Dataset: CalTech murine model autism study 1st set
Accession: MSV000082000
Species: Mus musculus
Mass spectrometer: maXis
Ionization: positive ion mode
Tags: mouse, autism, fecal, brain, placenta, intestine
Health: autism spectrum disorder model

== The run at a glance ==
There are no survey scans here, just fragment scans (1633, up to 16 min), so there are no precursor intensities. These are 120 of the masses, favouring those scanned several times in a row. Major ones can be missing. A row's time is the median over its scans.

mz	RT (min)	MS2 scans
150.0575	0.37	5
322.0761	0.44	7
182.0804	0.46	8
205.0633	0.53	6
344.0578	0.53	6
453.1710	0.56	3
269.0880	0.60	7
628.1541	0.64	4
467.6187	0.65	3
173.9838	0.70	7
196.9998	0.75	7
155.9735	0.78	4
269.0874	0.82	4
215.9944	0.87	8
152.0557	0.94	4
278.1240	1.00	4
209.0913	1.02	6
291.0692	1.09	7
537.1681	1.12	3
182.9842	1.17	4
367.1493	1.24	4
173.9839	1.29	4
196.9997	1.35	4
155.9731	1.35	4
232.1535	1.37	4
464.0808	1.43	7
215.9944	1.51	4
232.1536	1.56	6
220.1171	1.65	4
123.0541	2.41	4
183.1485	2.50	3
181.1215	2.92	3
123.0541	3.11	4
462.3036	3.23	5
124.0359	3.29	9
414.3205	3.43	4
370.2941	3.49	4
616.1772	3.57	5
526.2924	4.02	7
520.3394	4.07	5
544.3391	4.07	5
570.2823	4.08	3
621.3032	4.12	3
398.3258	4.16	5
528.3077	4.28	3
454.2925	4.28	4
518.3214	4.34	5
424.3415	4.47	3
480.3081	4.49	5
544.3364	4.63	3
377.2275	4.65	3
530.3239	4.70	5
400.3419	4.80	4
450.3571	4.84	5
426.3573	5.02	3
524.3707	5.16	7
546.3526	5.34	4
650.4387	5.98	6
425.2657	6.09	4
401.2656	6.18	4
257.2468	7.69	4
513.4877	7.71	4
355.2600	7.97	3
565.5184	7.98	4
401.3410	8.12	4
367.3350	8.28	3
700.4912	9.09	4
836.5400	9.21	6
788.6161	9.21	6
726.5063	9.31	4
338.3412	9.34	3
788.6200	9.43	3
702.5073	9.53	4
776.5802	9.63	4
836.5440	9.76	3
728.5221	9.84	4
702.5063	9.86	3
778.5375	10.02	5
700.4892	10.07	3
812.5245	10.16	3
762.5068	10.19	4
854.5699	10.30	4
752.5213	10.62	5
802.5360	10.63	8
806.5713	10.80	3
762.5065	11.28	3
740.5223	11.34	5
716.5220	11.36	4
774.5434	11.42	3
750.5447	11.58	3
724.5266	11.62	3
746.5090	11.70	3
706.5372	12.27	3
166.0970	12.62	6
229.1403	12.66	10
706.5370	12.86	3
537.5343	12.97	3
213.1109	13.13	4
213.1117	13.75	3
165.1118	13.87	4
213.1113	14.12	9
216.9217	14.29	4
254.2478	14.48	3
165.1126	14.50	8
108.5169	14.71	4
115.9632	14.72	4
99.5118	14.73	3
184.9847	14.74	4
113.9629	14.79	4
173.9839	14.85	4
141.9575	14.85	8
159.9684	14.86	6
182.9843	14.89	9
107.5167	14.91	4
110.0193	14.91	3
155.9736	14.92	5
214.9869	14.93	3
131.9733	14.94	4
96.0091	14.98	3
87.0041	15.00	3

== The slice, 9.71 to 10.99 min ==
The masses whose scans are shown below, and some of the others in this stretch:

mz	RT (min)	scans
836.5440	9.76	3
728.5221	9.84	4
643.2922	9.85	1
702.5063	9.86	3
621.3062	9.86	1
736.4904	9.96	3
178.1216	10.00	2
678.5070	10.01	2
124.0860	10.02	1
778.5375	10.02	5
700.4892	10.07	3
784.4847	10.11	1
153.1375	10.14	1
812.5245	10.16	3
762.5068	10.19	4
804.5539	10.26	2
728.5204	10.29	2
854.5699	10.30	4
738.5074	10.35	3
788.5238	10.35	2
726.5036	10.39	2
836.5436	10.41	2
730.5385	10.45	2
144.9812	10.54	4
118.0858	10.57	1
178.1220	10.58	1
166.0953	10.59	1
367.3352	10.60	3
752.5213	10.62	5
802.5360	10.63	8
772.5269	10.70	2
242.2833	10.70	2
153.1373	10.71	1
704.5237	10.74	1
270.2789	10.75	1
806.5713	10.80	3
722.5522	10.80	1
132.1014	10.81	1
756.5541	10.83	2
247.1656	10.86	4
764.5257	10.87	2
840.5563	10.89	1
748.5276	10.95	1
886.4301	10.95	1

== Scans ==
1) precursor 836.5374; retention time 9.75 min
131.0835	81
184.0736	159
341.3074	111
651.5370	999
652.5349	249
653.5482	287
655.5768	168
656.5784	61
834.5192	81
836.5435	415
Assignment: Lipid: PS 40:6 (C46H78NO10P, [M+H]+).
Peak formulas, by exact mass:
- 341.3074 = C24H39N+•
- 653.5482 = C43H73O4+
- 836.5435 = C46H79NO10P+ (precursor)

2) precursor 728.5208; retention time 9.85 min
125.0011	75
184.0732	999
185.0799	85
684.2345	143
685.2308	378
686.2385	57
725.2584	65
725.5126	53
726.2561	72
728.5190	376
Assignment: PC 32:3, C40H74NO8P, [M+H]+; phosphatidylcholine by its class-specific fragments. Only the total of carbons and double bonds is known.
Peak formulas, by exact mass:
- 184.0732 = C5H15NO4P+
- 185.0799 = C9H13O4+
- 728.5190 = C40H75NO8P+ (precursor)

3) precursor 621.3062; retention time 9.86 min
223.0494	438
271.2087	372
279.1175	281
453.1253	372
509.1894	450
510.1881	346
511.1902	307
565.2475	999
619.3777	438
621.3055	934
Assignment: The ion is C33H51O7P2+. A better scan would help confirm this.

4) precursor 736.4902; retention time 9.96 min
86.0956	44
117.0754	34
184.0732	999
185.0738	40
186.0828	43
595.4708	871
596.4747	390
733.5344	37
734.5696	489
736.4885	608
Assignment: The ion is C41H71NO8P+. Estimated probability 0.99.
Peak formulas, by exact mass:
- 86.0956 = C5H12N+
- 184.0732 = C5H15NO4P+
- 595.4708 = C39H63O4+
- 736.4885 = C41H71NO8P+ (precursor)

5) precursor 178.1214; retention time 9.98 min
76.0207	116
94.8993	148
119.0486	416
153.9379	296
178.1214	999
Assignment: Tentative composition C11H16NO+.

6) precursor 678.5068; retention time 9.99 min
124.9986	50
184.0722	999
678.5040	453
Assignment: Ion C36H73NO8P+, likely [M+H]+ of C36H72NO8P; structure open. Estimated probability 1.00.
Peak formulas, by exact mass:
- 124.9986 = C2H6O4P+
- 184.0722 = C5H15NO4P+
- 678.5040 = C36H73NO8P+ (precursor)

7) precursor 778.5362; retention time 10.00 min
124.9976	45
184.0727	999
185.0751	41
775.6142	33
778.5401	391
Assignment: Fragments are those of a phosphatidylcholine. Mass fits PC 36:6, C44H76NO8P, as [M+H]+. Sum composition; the individual chains are not resolved.
Peak formulas, by exact mass:
- 184.0727 = C5H15NO4P+
- 778.5401 = C44H77NO8P+ (precursor)

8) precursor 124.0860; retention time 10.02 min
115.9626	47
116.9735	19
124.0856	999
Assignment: Tentative composition C6H10N3+. A better scan would help confirm this.

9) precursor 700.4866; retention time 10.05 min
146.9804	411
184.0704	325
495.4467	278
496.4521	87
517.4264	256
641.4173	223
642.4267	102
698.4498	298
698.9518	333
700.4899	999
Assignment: Comes out with scan 6, and the two masses fit one molecule, C36H72NO8P, as [M+H]+ there and [M+Na]+ here. The ion is then C36H72NNaO8P+.

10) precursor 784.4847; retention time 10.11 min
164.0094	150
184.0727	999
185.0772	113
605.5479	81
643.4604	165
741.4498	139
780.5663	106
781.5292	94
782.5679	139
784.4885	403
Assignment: The ion is C43H72NNaO8P+. Estimated probability 0.97. Class: Glycerophospholipids. This ion alone may not settle the call.

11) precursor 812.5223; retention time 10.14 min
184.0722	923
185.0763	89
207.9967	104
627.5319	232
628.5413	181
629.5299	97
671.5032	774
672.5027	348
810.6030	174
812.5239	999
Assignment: The ion is C47H75NO8P+. Estimated probability 0.96.
Peak formulas, by exact mass:
- 184.0722 = C5H15NO4P+
- 627.5319 = C41H71O4+
- 628.5413 = C44H70NO+
- 671.5032 = C45H67O4+
- 812.5239 = C47H75NO8P+ (precursor)

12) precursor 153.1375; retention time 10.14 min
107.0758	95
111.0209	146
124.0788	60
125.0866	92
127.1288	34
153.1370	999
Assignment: Tentative composition C9H17N2+.

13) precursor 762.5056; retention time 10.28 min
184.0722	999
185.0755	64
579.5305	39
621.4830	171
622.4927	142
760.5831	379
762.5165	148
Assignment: The ion is C43H73NO8P+. Estimated probability 0.98.
Peak formulas, by exact mass:
- 184.0722 = C5H15NO4P+
- 622.4927 = C37H69NO4P+

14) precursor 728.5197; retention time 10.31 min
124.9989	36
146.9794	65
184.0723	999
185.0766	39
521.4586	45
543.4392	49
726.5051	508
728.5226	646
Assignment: Ion C40H75NO8P+, likely [M+H]+ of C40H74NO8P; structure open. Estimated probability 0.87.
Peak formulas, by exact mass:
- 184.0723 = C5H15NO4P+
- 543.4392 = C35H59O4+
- 728.5226 = C40H75NO8P+ (precursor)

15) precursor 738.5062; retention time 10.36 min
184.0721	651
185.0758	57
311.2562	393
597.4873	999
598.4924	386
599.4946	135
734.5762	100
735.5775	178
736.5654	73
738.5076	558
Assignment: The ion is C41H73NO8P+. Estimated probability 1.00.
Peak formulas, by exact mass:
- 184.0721 = C5H15NO4P+
- 311.2562 = C19H35O3+
- 597.4873 = C39H65O4+
- 738.5076 = C41H73NO8P+ (precursor)

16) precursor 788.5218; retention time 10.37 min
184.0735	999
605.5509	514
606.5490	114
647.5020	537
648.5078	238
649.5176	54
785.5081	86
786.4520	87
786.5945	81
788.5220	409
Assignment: The ion is C45H75NO8P+. Estimated probability 0.92. Class: Glycerophospholipids.
Peak formulas, by exact mass:
- 647.5020 = C43H67O4+
- 649.5176 = C43H69O4+
- 788.5220 = C45H75NO8P+ (precursor)

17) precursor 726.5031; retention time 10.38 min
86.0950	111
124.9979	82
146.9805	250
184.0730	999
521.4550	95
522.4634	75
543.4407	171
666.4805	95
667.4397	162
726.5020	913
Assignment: A weak lead: PC 32:4, C40H72NO8P, [M+H]+. A better scan would help confirm this. Estimated probability 0.69.
Peak formulas, by exact mass:
- 86.0950 = C5H12N+
- 184.0730 = C5H15NO4P+
- 521.4550 = C33H61O4+
- 666.4805 = C38H69NO6P+
- 726.5020 = C40H73NO8P+ (precursor)

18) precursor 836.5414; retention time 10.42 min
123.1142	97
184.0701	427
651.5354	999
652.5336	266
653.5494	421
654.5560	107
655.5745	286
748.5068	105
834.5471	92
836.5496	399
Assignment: Tentative composition C46H79NO10P+.

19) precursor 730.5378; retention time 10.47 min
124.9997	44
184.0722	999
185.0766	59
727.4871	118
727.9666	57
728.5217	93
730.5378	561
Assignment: Ion C40H77NO8P+, likely [M+H]+ of C40H76NO8P; structure open. Estimated probability 0.93.
Peak formulas, by exact mass:
- 124.9997 = C2H6O4P+
- 184.0722 = C5H15NO4P+
- 730.5378 = C40H77NO8P+ (precursor)

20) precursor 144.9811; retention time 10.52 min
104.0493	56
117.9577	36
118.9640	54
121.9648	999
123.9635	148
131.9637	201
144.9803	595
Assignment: Likely inorganic or metal-containing ion. Estimated probability 0.80.

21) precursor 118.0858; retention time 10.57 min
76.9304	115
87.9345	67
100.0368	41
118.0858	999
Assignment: The ion is C5H12NO2+.

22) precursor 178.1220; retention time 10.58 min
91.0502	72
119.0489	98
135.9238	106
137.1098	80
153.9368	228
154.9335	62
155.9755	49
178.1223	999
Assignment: Tentative composition C11H16NO+. A better scan would help confirm this.

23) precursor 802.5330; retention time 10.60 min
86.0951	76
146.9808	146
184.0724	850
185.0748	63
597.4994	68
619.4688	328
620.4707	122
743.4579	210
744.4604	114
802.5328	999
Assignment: Tentative composition C44H78NNaO8P+. Estimated probability 0.75.
Peak formulas, by exact mass:
- 86.0951 = C5H12N+
- 146.9808 = C2H5NaO4P+
- 743.4579 = C41H69NaO8P+
- 802.5328 = C44H78NNaO8P+ (precursor)

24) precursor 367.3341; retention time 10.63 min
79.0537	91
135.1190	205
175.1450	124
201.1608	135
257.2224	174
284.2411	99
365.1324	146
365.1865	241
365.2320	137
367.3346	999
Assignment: Tentative composition C27H43+. A better scan would help confirm this. Much of the strong signal is not assigned to this ion.

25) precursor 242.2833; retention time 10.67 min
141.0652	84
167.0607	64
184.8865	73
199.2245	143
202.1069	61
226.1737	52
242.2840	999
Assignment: Tentative composition C16H36N+.

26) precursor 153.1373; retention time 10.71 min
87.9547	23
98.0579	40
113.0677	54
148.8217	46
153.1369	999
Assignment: Tentative composition C9H17N2+. A better scan would help confirm this.

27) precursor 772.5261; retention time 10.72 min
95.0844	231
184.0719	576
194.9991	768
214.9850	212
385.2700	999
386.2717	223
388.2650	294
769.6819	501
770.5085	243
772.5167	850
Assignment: Low-mass fragments fit 95.0844 C7H11+. Formula: undetermined. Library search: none.

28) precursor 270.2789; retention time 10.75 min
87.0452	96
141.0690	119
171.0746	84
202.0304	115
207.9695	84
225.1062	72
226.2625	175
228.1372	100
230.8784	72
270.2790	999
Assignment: Tentative composition C17H36NO+.

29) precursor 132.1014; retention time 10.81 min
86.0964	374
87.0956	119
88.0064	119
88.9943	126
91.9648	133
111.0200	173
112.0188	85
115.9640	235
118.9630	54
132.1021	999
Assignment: Ion C6H14NO2+, likely [M+H]+ of C6H13NO2; structure open.

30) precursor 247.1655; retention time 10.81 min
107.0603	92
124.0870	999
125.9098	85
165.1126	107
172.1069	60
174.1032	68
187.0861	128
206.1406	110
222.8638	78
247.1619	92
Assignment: The ion is C12H19N6+. A better scan would help confirm this. Estimated probability 0.95.
Peak formulas, by exact mass:
- 107.0603 = C6H7N2+
- 124.0870 = C6H10N3+
- 165.1126 = C8H13N4+

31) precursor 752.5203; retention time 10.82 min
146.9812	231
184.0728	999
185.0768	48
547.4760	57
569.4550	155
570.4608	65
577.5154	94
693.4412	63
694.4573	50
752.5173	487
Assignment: Tentative composition C40H76NNaO8P+. A better scan would help confirm this. Estimated probability 0.87.
Peak formulas, by exact mass:
- 146.9812 = C2H5NaO4P+
- 569.4550 = C37H61O4+
- 693.4412 = C37H67NaO8P+
- 752.5173 = C40H76NNaO8P+ (precursor)

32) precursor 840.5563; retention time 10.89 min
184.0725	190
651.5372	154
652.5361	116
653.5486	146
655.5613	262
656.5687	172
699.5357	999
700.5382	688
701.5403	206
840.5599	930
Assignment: The ion is best explained as C49H79NO8P+.
Peak formulas, by exact mass:
- 184.0725 = C5H15NO4P+
- 653.5486 = C43H73O4+
- 655.5613 = C43H75O4+
- 699.5357 = C47H71O4+
- 700.5382 = C43H75NO4P+

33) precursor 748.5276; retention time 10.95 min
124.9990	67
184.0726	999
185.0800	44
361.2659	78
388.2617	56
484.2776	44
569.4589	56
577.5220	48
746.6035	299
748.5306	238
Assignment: Tentative composition C43H75NO7P+. Estimated probability 0.80.
Peak formulas, by exact mass:
- 124.9990 = C2H6O4P+
- 184.0726 = C5H15NO4P+
- 185.0800 = C9H13O4+
- 484.2776 = C25H43NO6P+
- 748.5306 = C43H75NO7P+ (precursor)

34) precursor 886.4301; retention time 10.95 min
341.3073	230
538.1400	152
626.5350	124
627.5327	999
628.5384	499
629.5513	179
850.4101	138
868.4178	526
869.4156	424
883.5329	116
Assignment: Losses from the precursor: H2O to 868.4178, 2 H2O to 850.4101. Formula: undetermined. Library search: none.

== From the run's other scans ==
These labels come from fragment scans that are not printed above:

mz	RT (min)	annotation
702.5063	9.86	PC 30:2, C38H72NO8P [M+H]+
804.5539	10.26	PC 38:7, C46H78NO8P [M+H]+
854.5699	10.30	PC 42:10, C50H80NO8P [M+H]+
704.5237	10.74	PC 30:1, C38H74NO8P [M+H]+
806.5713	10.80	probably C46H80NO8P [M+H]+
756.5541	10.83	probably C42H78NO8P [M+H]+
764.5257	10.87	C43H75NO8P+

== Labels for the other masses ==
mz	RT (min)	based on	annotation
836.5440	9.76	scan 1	PS 40:6, C46H78NO10P [M+H]+
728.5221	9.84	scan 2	PC 32:3, C40H74NO8P [M+H]+
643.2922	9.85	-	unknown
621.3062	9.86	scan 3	probably C33H51O7P2+
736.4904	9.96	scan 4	C41H71NO8P+
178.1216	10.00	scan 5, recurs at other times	tentatively C11H16NO+ (perhaps background, or a peak's tail)
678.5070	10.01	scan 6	probably C36H72NO8P [M+H]+
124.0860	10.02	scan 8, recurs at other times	tentatively C6H10N3+ (perhaps background, or a peak's tail)
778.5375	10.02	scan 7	PC 36:6, C44H76NO8P [M+H]+
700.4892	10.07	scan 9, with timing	probably [M+Na]+ of the molecule that gives 678.5070 (C36H72NO8P)
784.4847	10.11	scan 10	probably C43H72NNaO8P+
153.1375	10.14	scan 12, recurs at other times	tentatively C9H17N2+ (perhaps background, or a peak's tail)
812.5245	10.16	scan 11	C47H75NO8P+
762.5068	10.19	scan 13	C43H73NO8P+
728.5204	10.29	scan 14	probably C40H74NO8P [M+H]+
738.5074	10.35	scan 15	C41H73NO8P+
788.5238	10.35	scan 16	C45H75NO8P+
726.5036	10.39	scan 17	tentatively PC 32:4, C40H72NO8P [M+H]+
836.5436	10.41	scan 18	tentatively C46H79NO10P+
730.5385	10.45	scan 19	probably C40H76NO8P [M+H]+
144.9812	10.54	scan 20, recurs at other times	probably an inorganic or metal-containing ion (perhaps background, or a peak's tail)
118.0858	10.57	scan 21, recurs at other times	probably C5H12NO2+ (perhaps background, or a peak's tail)
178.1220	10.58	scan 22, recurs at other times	tentatively C11H16NO+ (perhaps background, or a peak's tail)
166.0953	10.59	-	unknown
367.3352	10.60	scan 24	tentatively C27H43+ (the spectrum may be mixed)
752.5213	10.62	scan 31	tentatively C40H76NNaO8P+
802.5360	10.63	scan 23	tentatively C44H78NNaO8P+
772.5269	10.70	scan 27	unknown
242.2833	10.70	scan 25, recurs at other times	tentatively C16H36N+ (perhaps background, or a peak's tail)
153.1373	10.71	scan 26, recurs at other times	tentatively C9H17N2+ (perhaps background, or a peak's tail)
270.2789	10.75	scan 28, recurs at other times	tentatively C17H36NO+ (perhaps background, or a peak's tail)
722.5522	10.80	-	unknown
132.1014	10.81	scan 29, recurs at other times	probably C6H13NO2 [M+H]+ (perhaps background, or a peak's tail)
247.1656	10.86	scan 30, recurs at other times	probably C12H19N6+ (perhaps background, or a peak's tail)
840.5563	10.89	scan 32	C49H79NO8P+
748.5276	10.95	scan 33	tentatively C43H75NO7P+
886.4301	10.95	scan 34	unknown

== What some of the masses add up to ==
- At 10.01 min, 2 masses probably come from one molecule, C36H72NO8P: 678.5070 [M+H]+ and 700.4892 [M+Na]+.